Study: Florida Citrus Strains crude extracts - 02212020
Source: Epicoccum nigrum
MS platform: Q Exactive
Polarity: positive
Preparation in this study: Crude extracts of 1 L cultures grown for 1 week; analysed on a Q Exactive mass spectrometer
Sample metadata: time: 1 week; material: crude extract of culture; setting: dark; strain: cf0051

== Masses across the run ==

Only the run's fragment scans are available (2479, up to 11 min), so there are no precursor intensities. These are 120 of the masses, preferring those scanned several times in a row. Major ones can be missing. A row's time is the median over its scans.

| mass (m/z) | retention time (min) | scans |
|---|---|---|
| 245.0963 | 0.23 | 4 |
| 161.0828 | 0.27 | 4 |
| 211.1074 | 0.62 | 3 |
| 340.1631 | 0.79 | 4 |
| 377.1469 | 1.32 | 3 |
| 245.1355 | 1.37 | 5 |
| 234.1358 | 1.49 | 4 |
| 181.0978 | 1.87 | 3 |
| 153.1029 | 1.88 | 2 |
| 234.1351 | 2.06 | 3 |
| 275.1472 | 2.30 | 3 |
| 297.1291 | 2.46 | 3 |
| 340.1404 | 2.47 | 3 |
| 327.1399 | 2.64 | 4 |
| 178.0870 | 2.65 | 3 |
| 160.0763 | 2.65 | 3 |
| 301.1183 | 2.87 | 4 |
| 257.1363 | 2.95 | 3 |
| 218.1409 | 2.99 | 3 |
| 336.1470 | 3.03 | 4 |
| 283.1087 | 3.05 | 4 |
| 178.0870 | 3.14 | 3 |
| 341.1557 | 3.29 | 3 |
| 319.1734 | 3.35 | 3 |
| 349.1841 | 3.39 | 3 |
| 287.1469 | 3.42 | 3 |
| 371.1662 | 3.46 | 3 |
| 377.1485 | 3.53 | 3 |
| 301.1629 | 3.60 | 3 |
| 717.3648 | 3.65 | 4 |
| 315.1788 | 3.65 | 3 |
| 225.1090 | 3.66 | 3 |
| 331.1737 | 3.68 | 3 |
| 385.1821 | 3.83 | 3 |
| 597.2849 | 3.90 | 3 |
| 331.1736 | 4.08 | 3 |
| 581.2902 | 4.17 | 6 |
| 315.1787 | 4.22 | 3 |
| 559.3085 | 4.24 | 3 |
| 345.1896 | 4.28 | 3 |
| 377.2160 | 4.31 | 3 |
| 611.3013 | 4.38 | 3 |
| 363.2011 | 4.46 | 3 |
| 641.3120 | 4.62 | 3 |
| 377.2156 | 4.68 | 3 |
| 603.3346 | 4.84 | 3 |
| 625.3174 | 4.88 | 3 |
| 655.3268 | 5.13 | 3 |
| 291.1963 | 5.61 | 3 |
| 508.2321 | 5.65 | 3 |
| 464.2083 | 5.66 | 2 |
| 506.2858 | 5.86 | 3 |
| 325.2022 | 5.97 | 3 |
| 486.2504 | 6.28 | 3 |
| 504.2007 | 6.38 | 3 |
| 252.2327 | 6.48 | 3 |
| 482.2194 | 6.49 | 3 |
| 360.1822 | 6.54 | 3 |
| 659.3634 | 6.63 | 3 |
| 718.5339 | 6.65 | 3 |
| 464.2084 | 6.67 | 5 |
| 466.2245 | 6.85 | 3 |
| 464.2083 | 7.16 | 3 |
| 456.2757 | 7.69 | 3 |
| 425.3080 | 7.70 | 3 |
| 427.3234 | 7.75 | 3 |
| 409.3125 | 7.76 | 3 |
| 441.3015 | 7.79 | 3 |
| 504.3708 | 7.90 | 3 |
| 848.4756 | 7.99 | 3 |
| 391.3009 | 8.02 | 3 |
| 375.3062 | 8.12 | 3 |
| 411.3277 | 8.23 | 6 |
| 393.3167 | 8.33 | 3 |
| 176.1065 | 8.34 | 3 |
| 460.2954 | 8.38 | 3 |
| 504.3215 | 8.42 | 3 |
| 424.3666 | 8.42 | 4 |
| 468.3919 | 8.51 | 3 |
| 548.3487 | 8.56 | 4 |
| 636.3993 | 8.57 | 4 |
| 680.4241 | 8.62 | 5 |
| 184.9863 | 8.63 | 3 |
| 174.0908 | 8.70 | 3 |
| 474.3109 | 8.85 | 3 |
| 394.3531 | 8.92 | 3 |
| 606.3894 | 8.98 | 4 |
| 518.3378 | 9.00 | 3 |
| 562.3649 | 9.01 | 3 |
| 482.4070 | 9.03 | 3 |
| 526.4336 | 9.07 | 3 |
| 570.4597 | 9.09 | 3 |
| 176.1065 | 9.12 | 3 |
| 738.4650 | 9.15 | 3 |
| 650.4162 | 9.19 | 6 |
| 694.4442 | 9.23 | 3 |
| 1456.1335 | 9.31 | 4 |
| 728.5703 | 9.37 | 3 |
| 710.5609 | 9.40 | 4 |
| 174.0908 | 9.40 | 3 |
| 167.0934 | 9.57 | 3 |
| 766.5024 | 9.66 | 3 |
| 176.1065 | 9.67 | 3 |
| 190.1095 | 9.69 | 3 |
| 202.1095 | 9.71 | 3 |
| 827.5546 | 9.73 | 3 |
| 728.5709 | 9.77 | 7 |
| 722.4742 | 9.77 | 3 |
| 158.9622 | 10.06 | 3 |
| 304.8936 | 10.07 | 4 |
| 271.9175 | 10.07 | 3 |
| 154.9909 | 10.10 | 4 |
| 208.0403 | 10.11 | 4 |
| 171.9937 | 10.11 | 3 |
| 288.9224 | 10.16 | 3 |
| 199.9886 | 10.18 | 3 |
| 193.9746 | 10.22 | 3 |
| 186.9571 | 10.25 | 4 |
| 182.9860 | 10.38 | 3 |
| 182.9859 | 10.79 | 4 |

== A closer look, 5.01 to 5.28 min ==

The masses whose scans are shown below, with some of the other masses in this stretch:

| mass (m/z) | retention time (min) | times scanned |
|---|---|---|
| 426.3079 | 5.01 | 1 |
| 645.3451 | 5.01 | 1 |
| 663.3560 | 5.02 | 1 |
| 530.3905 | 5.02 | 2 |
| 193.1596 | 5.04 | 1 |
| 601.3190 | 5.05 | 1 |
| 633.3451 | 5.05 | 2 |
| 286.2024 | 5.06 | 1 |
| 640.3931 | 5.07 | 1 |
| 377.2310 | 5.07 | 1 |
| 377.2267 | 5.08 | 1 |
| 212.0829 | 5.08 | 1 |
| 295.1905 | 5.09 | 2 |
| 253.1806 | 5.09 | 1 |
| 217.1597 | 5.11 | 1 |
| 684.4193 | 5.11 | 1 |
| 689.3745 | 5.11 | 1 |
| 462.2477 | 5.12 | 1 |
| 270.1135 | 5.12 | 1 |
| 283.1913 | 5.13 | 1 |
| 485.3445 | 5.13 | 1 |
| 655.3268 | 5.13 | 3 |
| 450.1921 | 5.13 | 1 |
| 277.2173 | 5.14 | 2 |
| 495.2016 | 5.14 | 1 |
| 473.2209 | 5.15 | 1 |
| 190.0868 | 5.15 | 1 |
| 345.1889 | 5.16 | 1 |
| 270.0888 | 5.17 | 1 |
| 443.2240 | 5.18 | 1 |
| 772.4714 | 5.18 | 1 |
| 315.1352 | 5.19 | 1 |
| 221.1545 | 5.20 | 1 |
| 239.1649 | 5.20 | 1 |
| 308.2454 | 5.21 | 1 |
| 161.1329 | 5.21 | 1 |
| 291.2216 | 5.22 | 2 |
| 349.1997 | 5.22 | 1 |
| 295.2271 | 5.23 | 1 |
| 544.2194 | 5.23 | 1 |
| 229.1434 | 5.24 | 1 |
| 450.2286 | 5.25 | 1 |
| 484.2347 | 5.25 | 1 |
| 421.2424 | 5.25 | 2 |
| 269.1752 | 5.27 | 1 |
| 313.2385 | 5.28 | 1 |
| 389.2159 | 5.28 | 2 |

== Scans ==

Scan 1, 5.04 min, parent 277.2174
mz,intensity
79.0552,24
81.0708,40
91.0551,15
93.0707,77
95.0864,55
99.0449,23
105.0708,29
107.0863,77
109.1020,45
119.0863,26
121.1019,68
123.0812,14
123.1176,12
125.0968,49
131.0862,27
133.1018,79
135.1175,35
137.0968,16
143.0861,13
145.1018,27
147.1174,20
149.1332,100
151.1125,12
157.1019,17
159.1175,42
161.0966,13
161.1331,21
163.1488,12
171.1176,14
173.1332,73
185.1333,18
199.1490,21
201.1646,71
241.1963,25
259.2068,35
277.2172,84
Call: Ion formula C18H29O2+; adduct and structure open. Estimated probability 1.00.
Peak formulas, by exact mass: 79.0552 C6H7+ | 81.0708 C6H9+ | 91.0551 C7H7+ | 93.0707 C7H9+ | 95.0864 C7H11+ | 99.0449 C5H7O2+ | 105.0708 C8H9+ | 107.0863 C8H11+ | 109.1020 C8H13+ | 119.0863 C9H11+ | 121.1019 C9H13+ | 123.0812 C8H11O+ | 123.1176 C9H15+ | 125.0968 C8H13O+ | 131.0862 C10H11+ | 133.1018 C10H13+ | 135.1175 C10H15+ | 137.0968 C9H13O+ | 143.0861 C11H11+ | 145.1018 C11H13+ | 147.1174 C11H15+ | 149.1332 C11H17+ | 151.1125 C10H15O+ | 159.1175 C12H15+ | 161.0966 C11H13O+ | 161.1331 C12H17+ | 163.1488 C12H19+ | 173.1332 C13H17+ | 199.1490 C15H19+ | 201.1646 C15H21+ | 241.1963 C18H25+ | 259.2068 C18H27O+ | 277.2172 C18H29O2+ precursor

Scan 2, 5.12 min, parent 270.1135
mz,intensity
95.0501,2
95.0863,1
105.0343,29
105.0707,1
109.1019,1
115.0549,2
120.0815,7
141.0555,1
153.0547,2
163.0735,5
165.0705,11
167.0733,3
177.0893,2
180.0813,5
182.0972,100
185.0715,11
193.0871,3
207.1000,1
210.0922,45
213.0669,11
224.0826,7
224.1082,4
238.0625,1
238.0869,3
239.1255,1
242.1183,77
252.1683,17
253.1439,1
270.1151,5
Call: Ion C16H16NO3+, likely [M+H]+ of C16H15NO3; structure open. Estimated probability 0.94.
Peak formulas, by exact mass: 105.0343 C7H5O+ | 120.0815 C8H10N+ | 165.0705 C13H9+ | 180.0813 C13H10N+ | 182.0972 C13H12N+ | 210.0922 C14H12NO+ | 224.1082 C15H14NO+ | 242.1183 C15H16NO2+ | 270.1151 C16H16NO3+ precursor

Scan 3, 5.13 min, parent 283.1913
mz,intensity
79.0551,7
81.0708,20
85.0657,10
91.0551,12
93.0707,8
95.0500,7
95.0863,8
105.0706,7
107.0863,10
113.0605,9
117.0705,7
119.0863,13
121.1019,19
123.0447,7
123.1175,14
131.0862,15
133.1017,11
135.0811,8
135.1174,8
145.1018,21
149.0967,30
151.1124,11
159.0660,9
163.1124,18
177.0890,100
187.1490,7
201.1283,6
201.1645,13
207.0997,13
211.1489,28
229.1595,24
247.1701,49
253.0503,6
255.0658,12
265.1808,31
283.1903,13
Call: Ion C16H27O4+, likely [M+H]+ of C16H26O4; structure open. Estimated probability 0.84.
Peak formulas, by exact mass: 79.0551 C6H7+ | 81.0708 C6H9+ | 85.0657 C5H9O+ | 91.0551 C7H7+ | 93.0707 C7H9+ | 95.0500 C6H7O+ | 95.0863 C7H11+ | 105.0706 C8H9+ | 107.0863 C8H11+ | 113.0605 C6H9O2+ | 117.0705 C9H9+ | 119.0863 C9H11+ | 121.1019 C9H13+ | 123.0447 C7H7O2+ | 123.1175 C9H15+ | 131.0862 C10H11+ | 133.1017 C10H13+ | 135.0811 C9H11O+ | 135.1174 C10H15+ | 145.1018 C11H13+ | 149.0967 C10H13O+ | 151.1124 C10H15O+ | 159.0660 C7H11O4+ | 163.1124 C11H15O+ | 187.1490 C14H19+ | 201.1283 C14H17O+ | 201.1645 C15H21+ | 211.1489 C16H19+ | 229.1595 C16H21O+ | 247.1701 C16H23O2+ | 265.1808 C16H25O3+ | 283.1903 C16H27O4+ precursor

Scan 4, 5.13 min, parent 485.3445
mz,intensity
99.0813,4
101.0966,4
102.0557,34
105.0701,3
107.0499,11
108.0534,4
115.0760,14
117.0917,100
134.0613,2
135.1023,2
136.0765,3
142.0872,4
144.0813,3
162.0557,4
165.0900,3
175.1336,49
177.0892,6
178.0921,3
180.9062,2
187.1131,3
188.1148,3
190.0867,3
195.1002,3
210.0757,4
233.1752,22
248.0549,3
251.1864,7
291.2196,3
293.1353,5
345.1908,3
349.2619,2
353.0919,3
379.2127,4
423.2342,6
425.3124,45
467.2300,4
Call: Best ion formula, uncertain: C22H49N2O9+. Estimated probability 0.53.
Peak formulas, by exact mass: 102.0557 C4H8NO2+ | 107.0499 C7H7O+ | 115.0760 C6H11O2+ | 117.0917 C6H13O2+ | 142.0872 C7H12NO2+ | 175.1336 C9H19O3+ | 233.1752 C12H25O4+ | 251.1864 C12H27O5+ | 425.3124 C21H45O8+

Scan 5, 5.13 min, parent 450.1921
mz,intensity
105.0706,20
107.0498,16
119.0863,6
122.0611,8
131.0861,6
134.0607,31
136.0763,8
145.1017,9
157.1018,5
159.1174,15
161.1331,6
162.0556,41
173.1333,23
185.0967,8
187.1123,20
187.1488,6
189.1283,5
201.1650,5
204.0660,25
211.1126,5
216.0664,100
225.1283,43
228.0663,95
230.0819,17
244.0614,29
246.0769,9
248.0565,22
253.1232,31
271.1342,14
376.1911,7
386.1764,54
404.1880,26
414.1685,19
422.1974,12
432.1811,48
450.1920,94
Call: Best ion formula, uncertain: C26H28NO6+. Estimated probability 0.89.
Chance of each structure for C26H27NO6 [M+H]+: CC12CCc3nc4c(cc3C1=CC(=O)OC2c1ccoc1)C(O)C(C)(C)C1CC(=O)OC41C 14% | other 86%
Peak formulas, by exact mass: 105.0706 C8H9+ | 107.0498 C7H7O+ | 119.0863 C9H11+ | 122.0611 C7H8NO+ | 131.0861 C10H11+ | 134.0607 C8H8NO+ | 136.0763 C8H10NO+ | 145.1017 C11H13+ | 157.1018 C12H13+ | 159.1174 C12H15+ | 161.1331 C12H17+ | 162.0556 C9H8NO2+ | 173.1333 C13H17+ | 185.0967 C13H13O+ | 187.1123 C13H15O+ | 187.1488 C14H19+ | 189.1283 C13H17O+ | 201.1650 C15H21+ | 204.0660 C11H10NO3+ | 211.1126 C15H15O+ | 216.0664 C12H10NO3+ | 225.1283 C16H17O+ | 228.0663 C13H10NO3+ | 230.0819 C13H12NO3+ | 244.0614 C13H10NO4+ | 246.0769 C13H12NO4+ | 248.0565 C12H10NO5+ | 253.1232 C17H17O2+ | 271.1342 C17H19O3+ | 386.1764 C25H24NO3+ | 404.1880 C25H26NO4+ | 422.1974 C25H28NO5+ | 450.1920 C26H28NO6+ precursor

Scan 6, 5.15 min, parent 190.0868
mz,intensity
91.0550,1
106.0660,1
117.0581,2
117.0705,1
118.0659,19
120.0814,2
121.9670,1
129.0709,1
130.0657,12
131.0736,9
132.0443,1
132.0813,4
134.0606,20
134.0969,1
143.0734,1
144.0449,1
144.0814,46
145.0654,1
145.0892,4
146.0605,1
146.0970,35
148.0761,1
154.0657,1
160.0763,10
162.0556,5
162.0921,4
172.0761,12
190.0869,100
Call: Ion formula C11H12NO2+; adduct and structure open. Estimated probability 1.00.
Peak formulas, by exact mass: 118.0659 C8H8N+ | 130.0657 C9H8N+ | 131.0736 C9H9N+• | 132.0813 C9H10N+ | 134.0606 C8H8NO+ | 144.0814 C10H10N+ | 146.0970 C10H12N+ | 160.0763 C10H10NO+ | 162.0556 C9H8NO2+ | 162.0921 C10H12NO+ | 172.0761 C11H10NO+ | 190.0869 C11H12NO2+ precursor

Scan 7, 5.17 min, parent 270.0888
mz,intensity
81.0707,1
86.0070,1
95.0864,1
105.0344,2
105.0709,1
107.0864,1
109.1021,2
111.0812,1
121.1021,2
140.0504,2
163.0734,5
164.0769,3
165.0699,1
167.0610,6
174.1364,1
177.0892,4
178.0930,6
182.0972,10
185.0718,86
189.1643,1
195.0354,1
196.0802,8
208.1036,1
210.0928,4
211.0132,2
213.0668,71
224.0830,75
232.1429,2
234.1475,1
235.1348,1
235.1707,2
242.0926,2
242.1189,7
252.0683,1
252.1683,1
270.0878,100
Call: Ion C14H12N3O3+, likely [M+H]+ of C14H11N3O3; structure open. Estimated probability 0.97. Likely class: Carboxylic acids and derivatives.
Chance of each structure for C14H11N3O3 [M+H]+: O=C(O)CNC(=O)c1nccc2c1[nH]c1ccccc12 (in silico) 13% | O=C(O)CNC(=O)c1cc2c(cn1)[nH]c1ccccc12 (in silico) 7% | other 80%
Peak formulas, by exact mass: 167.0610 C11H7N2+ | 182.0972 C13H12N+ | 185.0718 C11H9N2O+ | 213.0668 C12H9N2O2+ | 224.0830 C13H10N3O+ | 270.0878 C14H12N3O3+ precursor

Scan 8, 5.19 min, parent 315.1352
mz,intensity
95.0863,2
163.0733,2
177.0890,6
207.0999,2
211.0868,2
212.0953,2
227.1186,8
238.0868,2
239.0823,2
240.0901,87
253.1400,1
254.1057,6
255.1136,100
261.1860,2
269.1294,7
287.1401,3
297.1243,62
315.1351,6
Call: Ion C17H19N2O4+, likely [M+H]+ of C17H18N2O4; structure open. Estimated probability 0.95.
Peak formulas, by exact mass: 227.1186 C14H15N2O+ | 240.0901 C14H12N2O2+• | 255.1136 C15H15N2O2+ | 269.1294 C16H17N2O2+ | 297.1243 C17H17N2O3+ | 315.1351 C17H19N2O4+ precursor

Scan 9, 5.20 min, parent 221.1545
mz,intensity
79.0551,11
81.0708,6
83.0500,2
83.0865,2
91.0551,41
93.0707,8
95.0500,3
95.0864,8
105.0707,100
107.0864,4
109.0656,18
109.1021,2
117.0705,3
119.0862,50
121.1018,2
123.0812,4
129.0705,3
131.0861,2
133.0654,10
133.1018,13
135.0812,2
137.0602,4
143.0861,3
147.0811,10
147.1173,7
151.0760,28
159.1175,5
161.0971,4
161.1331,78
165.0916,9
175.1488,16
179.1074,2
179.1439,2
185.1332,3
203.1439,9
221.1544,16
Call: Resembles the [M+H-H2O]+ spectrum of Dihydrojasmonic Acid (CCCCCC1C(=O)CCC1CC(=O)O, m/z 195.1380); the precursor differs by +C2H2. That gives C14H21O2+. Likely change: C2H2 more (two carbons and a double bond).
Peak formulas, by exact mass: 79.0551 C6H7+ | 81.0708 C6H9+ | 83.0500 C5H7O+ | 83.0865 C6H11+ | 91.0551 C7H7+ | 93.0707 C7H9+ | 95.0500 C6H7O+ | 95.0864 C7H11+ | 105.0707 C8H9+ | 107.0864 C8H11+ | 109.0656 C7H9O+ | 109.1021 C8H13+ | 117.0705 C9H9+ | 119.0862 C9H11+ | 121.1018 C9H13+ | 123.0812 C8H11O+ | 131.0861 C10H11+ | 133.0654 C9H9O+ | 133.1018 C10H13+ | 135.0812 C9H11O+ | 143.0861 C11H11+ | 147.0811 C10H11O+ | 147.1173 C11H15+ | 151.0760 C9H11O2+ | 159.1175 C12H15+ | 161.0971 C11H13O+ | 161.1331 C12H17+ | 165.0916 C10H13O2+ | 175.1488 C13H19+ | 179.1074 C11H15O2+ | 179.1439 C12H19O+ | 185.1332 C14H17+ | 203.1439 C14H19O+ | 221.1544 C14H21O2+ precursor

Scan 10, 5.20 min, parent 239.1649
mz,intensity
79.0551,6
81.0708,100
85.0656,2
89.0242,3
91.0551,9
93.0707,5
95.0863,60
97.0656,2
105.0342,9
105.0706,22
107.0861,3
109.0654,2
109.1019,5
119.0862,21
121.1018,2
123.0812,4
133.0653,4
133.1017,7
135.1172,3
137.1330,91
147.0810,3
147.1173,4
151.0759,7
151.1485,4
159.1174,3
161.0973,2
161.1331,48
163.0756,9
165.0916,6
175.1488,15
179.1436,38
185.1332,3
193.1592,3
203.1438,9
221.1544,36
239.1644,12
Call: Ion formula C14H23O3+; adduct and structure open. Estimated probability 0.96.
Peak formulas, by exact mass: 79.0551 C6H7+ | 81.0708 C6H9+ | 91.0551 C7H7+ | 93.0707 C7H9+ | 95.0863 C7H11+ | 105.0342 C7H5O+ | 105.0706 C8H9+ | 109.1019 C8H13+ | 119.0862 C9H11+ | 133.1017 C10H13+ | 137.1330 C10H17+ | 151.0759 C9H11O2+ | 151.1485 C11H19+ | 161.1331 C12H17+ | 165.0916 C10H13O2+ | 175.1488 C13H19+ | 179.1436 C12H19O+ | 203.1438 C14H19O+ | 221.1544 C14H21O2+ | 239.1644 C14H23O3+ precursor

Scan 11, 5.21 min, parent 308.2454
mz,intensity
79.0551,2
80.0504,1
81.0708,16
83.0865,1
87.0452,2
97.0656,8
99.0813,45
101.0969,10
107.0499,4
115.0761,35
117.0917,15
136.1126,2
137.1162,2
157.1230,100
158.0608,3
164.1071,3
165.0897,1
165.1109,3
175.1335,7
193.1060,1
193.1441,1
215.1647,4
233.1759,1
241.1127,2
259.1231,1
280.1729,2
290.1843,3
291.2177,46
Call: Ion C15H34NO5+, likely [M+NH4]+ of C15H30O5; structure open. Estimated probability 0.91.
Peak formulas, by exact mass: 81.0708 C6H9+ | 97.0656 C6H9O+ | 99.0813 C6H11O+ | 101.0969 C6H13O+ | 115.0761 C6H11O2+ | 117.0917 C6H13O2+ | 157.1230 C9H17O2+ | 175.1335 C9H19O3+ | 291.2177 C15H31O5+

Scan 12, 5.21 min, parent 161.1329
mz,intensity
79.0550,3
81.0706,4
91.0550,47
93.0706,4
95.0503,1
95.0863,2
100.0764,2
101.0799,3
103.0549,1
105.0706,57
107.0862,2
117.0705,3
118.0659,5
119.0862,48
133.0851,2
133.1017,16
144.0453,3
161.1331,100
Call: Ion formula C12H17+; adduct and structure open. Estimated probability 0.99.
Peak formulas, by exact mass: 79.0550 C6H7+ | 81.0706 C6H9+ | 91.0550 C7H7+ | 93.0706 C7H9+ | 95.0863 C7H11+ | 105.0706 C8H9+ | 107.0862 C8H11+ | 117.0705 C9H9+ | 119.0862 C9H11+ | 133.1017 C10H13+ | 161.1331 C12H17+ precursor

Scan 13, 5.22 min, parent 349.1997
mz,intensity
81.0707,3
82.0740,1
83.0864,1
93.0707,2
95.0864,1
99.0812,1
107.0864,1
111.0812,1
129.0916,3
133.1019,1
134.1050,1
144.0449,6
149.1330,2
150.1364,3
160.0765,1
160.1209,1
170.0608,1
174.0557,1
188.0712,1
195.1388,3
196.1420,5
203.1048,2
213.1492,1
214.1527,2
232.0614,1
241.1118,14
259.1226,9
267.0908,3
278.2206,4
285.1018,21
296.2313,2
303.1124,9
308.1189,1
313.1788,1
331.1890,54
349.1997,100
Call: Best ion formula, uncertain: C18H30NaO5+. This spectrum alone may not be enough to confirm it.

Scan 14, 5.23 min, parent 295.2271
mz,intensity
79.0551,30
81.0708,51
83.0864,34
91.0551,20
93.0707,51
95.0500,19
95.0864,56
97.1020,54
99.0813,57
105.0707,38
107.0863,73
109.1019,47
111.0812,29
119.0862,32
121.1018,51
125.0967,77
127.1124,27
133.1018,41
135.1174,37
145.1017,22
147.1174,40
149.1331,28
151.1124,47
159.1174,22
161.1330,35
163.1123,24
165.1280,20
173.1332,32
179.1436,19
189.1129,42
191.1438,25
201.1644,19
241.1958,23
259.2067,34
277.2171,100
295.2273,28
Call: Ion formula C18H31O3+; adduct and structure open. Estimated probability 0.99.
Peak formulas, by exact mass: 79.0551 C6H7+ | 81.0708 C6H9+ | 83.0864 C6H11+ | 91.0551 C7H7+ | 93.0707 C7H9+ | 95.0500 C6H7O+ | 95.0864 C7H11+ | 97.1020 C7H13+ | 99.0813 C6H11O+ | 105.0707 C8H9+ | 107.0863 C8H11+ | 109.1019 C8H13+ | 111.0812 C7H11O+ | 119.0862 C9H11+ | 121.1018 C9H13+ | 125.0967 C8H13O+ | 127.1124 C8H15O+ | 133.1018 C10H13+ | 135.1174 C10H15+ | 145.1017 C11H13+ | 147.1174 C11H15+ | 149.1331 C11H17+ | 151.1124 C10H15O+ | 159.1174 C12H15+ | 161.1330 C12H17+ | 163.1123 C11H15O+ | 165.1280 C11H17O+ | 179.1436 C12H19O+ | 191.1438 C13H19O+ | 201.1644 C15H21+ | 241.1958 C18H25+ | 259.2067 C18H27O+ | 277.2171 C18H29O2+ | 295.2273 C18H31O3+ precursor

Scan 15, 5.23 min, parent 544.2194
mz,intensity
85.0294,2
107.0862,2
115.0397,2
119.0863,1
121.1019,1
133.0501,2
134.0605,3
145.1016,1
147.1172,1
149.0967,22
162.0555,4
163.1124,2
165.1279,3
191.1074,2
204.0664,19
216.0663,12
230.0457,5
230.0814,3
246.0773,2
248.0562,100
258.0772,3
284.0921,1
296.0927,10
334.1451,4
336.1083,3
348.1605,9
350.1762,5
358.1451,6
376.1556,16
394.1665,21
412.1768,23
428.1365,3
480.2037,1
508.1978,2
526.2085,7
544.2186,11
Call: Ion formula C28H34NO10+; adduct and structure open. Estimated probability 0.98.
Peak formulas, by exact mass: 149.0967 C10H13O+ | 204.0664 C11H10NO3+ | 216.0663 C12H10NO3+ | 230.0457 C12H8NO4+ | 248.0562 C12H10NO5+ | 296.0927 C17H14NO4+ | 348.1605 C22H22NO3+ | 350.1762 C22H24NO3+ | 376.1556 C23H22NO4+ | 394.1665 C23H24NO5+ | 412.1768 C23H26NO6+ | 526.2085 C28H32NO9+ | 544.2186 C28H34NO10+ precursor

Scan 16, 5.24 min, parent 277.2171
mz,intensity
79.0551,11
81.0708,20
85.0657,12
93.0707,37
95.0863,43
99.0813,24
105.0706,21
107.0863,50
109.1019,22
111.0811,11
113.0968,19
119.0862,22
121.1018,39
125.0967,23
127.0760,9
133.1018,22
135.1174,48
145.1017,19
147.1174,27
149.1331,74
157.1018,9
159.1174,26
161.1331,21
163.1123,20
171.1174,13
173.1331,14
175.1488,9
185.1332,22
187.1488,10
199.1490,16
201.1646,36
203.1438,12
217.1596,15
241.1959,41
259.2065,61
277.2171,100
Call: Ion formula C18H29O2+; adduct and structure open. Estimated probability 1.00.
Peak formulas, by exact mass: 79.0551 C6H7+ | 81.0708 C6H9+ | 85.0657 C5H9O+ | 93.0707 C7H9+ | 95.0863 C7H11+ | 99.0813 C6H11O+ | 105.0706 C8H9+ | 107.0863 C8H11+ | 109.1019 C8H13+ | 111.0811 C7H11O+ | 113.0968 C7H13O+ | 119.0862 C9H11+ | 121.1018 C9H13+ | 125.0967 C8H13O+ | 127.0760 C7H11O2+ | 133.1018 C10H13+ | 135.1174 C10H15+ | 145.1017 C11H13+ | 147.1174 C11H15+ | 149.1331 C11H17+ | 159.1174 C12H15+ | 161.1331 C12H17+ | 163.1123 C11H15O+ | 173.1331 C13H17+ | 175.1488 C13H19+ | 187.1488 C14H19+ | 199.1490 C15H19+ | 201.1646 C15H21+ | 203.1438 C14H19O+ | 217.1596 C15H21O+ | 241.1959 C18H25+ | 259.2065 C18H27O+ | 277.2171 C18H29O2+ precursor

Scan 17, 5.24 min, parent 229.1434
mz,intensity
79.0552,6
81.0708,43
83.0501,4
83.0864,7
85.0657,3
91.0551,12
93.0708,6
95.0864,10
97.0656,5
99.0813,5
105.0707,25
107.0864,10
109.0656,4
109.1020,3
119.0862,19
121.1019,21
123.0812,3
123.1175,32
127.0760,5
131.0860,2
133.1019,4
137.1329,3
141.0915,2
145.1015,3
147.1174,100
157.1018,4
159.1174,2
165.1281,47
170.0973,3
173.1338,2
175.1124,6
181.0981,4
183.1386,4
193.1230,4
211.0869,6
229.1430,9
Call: Lipid FA 12:2;O2 (C12H20O4, [M+H]+), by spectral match. The places of the oxygens and of any double bond are not determined. Compound class: fatty acid.
Peak formulas, by exact mass: 79.0552 C6H7+ | 81.0708 C6H9+ | 83.0501 C5H7O+ | 83.0864 C6H11+ | 85.0657 C5H9O+ | 91.0551 C7H7+ | 93.0708 C7H9+ | 95.0864 C7H11+ | 97.0656 C6H9O+ | 99.0813 C6H11O+ | 105.0707 C8H9+ | 107.0864 C8H11+ | 109.0656 C7H9O+ | 109.1020 C8H13+ | 119.0862 C9H11+ | 121.1019 C9H13+ | 123.0812 C8H11O+ | 123.1175 C9H15+ | 127.0760 C7H11O2+ | 133.1019 C10H13+ | 137.1329 C10H17+ | 141.0915 C8H13O2+ | 147.1174 C11H15+ | 157.1018 C12H13+ | 165.1281 C11H17O+ | 175.1124 C12H15O+ | 183.1386 C11H19O2+ | 193.1230 C12H17O2+ | 229.1430 C12H21O4+ precursor

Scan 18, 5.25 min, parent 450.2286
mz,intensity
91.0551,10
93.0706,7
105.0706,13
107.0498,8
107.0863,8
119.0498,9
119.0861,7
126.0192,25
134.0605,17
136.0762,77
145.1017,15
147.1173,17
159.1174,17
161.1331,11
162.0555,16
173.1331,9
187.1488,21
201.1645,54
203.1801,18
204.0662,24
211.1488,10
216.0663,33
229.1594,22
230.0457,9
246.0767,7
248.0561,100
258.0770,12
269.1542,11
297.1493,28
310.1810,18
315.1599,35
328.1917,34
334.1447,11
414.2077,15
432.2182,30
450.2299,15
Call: Ion formula C27H32NO5+; adduct and structure open. Estimated probability 0.99.
Peak formulas, by exact mass: 91.0551 C7H7+ | 93.0706 C7H9+ | 105.0706 C8H9+ | 107.0498 C7H7O+ | 107.0863 C8H11+ | 119.0498 C8H7O+ | 119.0861 C9H11+ | 126.0192 C5H4NO3+ | 134.0605 C8H8NO+ | 136.0762 C8H10NO+ | 145.1017 C11H13+ | 147.1173 C11H15+ | 159.1174 C12H15+ | 161.1331 C12H17+ | 162.0555 C9H8NO2+ | 173.1331 C13H17+ | 187.1488 C14H19+ | 201.1645 C15H21+ | 203.1801 C15H23+ | 204.0662 C11H10NO3+ | 211.1488 C16H19+ | 216.0663 C12H10NO3+ | 229.1594 C16H21O+ | 230.0457 C12H8NO4+ | 246.0767 C13H12NO4+ | 248.0561 C12H10NO5+ | 258.0770 C14H12NO4+ | 269.1542 C18H21O2+ | 297.1493 C19H21O3+ | 310.1810 C20H24NO2+ | 315.1599 C19H23O4+ | 328.1917 C20H26NO3+ | 334.1447 C21H20NO3+ | 414.2077 C27H28NO3+ | 432.2182 C27H30NO4+ | 450.2299 C27H32NO5+ precursor

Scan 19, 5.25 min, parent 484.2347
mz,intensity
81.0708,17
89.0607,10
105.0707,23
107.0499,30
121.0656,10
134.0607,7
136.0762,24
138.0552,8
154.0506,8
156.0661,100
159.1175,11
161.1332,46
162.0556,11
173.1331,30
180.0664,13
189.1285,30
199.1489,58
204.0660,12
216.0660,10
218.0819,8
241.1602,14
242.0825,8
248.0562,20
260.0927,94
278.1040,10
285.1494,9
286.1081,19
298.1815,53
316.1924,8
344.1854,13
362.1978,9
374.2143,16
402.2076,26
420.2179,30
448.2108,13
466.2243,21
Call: Ion C27H34NO7+, likely [M+H]+ of C27H33NO7; structure open. Estimated probability 0.88.
Peak formulas, by exact mass: 81.0708 C6H9+ | 105.0707 C8H9+ | 107.0499 C7H7O+ | 121.0656 C8H9O+ | 134.0607 C8H8NO+ | 136.0762 C8H10NO+ | 138.0552 C7H8NO2+ | 154.0506 C7H8NO3+ | 156.0661 C7H10NO3+ | 159.1175 C12H15+ | 161.1332 C12H17+ | 162.0556 C9H8NO2+ | 173.1331 C13H17+ | 180.0664 C9H10NO3+ | 189.1285 C13H17O+ | 199.1489 C15H19+ | 204.0660 C11H10NO3+ | 216.0660 C12H10NO3+ | 218.0819 C12H12NO3+ | 241.1602 C17H21O+ | 242.0825 C14H12NO3+ | 248.0562 C12H10NO5+ | 260.0927 C14H14NO4+ | 278.1040 C14H16NO5+ | 285.1494 C18H21O3+ | 286.1081 C16H16NO4+ | 298.1815 C19H24NO2+ | 316.1924 C19H26NO3+ | 344.1854 C17H28O7+• | 362.1978 C20H28NO5+ | 374.2143 C25H28NO2+ | 402.2076 C26H28NO3+ | 420.2179 C26H30NO4+ | 466.2243 C27H32NO6+

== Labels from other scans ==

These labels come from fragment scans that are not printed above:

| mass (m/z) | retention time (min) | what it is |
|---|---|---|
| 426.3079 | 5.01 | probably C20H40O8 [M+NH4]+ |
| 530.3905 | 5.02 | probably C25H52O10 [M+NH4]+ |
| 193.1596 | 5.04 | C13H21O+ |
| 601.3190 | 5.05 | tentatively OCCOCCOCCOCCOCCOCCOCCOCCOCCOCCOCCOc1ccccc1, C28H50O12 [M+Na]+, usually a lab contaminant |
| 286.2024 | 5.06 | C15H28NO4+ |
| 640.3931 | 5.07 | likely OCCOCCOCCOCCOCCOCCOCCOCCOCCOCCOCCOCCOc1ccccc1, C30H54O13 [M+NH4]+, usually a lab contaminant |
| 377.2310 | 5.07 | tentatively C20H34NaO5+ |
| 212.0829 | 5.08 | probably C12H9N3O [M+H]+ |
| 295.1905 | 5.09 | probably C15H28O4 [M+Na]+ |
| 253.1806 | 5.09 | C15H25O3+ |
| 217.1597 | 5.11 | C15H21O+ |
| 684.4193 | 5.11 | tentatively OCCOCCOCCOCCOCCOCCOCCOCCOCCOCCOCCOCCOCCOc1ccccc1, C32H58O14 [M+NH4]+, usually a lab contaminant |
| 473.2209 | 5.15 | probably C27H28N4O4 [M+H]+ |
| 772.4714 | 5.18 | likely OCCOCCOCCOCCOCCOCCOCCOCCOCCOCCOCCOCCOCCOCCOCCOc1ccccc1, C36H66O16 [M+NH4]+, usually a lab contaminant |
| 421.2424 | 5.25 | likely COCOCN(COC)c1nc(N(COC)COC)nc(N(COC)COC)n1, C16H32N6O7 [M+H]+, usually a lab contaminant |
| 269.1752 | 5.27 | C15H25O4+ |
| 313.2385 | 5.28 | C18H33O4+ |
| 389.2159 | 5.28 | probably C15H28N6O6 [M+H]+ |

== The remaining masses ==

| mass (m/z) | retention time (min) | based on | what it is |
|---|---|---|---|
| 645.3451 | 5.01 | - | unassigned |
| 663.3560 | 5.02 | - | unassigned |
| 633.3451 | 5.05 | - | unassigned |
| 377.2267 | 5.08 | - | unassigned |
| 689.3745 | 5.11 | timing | probably [M+Na]+ of the molecule that gives 684.4193 (C32H58O14), usually a lab contaminant |
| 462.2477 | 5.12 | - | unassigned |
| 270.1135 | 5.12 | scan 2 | probably C16H15NO3 [M+H]+ |
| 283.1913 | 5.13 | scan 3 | probably C16H26O4 [M+H]+ |
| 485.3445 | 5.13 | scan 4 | tentatively C22H49N2O9+ |
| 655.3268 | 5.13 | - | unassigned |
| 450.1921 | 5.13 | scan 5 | tentatively C26H28NO6+ |
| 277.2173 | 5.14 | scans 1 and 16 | C18H29O2+ |
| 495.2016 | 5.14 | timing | probably [M+Na]+ of the molecule that gives 473.2209 (C27H28N4O4) |
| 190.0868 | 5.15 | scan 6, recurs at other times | C11H12NO2+ (perhaps background, or a peak's tail) |
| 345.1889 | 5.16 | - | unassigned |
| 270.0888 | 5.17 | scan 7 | probably C14H11N3O3 [M+H]+ |
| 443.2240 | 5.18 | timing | probably [M+Na]+ of the molecule that gives 421.2424 (likely COCOCN(COC)c1nc(N(COC)COC)nc(N(COC)COC)n1), usually a lab contaminant |
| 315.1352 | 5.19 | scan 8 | probably C17H18N2O4 [M+H]+ |
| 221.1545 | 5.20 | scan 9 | C14H21O2+ |
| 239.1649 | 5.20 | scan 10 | C14H23O3+ |
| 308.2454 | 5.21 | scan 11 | probably C15H30O5 [M+NH4]+ |
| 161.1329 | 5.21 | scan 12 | C12H17+ |
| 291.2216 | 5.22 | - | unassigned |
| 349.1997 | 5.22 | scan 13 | tentatively C18H30NaO5+ |
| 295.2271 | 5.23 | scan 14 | C18H31O3+ |
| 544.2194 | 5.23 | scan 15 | C28H34NO10+ |
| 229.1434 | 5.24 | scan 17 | putatively FA 12:2;O2, C12H20O4 [M+H]+ |
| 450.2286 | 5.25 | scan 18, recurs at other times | C27H32NO5+ (perhaps background, or a peak's tail) |
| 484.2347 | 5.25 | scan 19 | probably C27H33NO7 [M+H]+ |

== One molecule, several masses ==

- At 5.11 min, 2 masses probably come from one molecule, tentatively OCCOCCOCCOCCOCCOCCOCCOCCOCCOCCOCCOCCOCCOc1ccccc1 (C32H58O14), usually a lab contaminant: 684.4193 [M+NH4]+ and 689.3745 [M+Na]+.
- At 5.15 min, 2 masses probably come from one molecule, C27H28N4O4: 473.2209 [M+H]+ and 495.2016 [M+Na]+.
- At 5.25 min, 2 masses probably come from one molecule, likely COCOCN(COC)c1nc(N(COC)COC)nc(N(COC)COC)n1 (C16H32N6O7), usually a lab contaminant: 421.2424 [M+H]+ and 443.2240 [M+Na]+.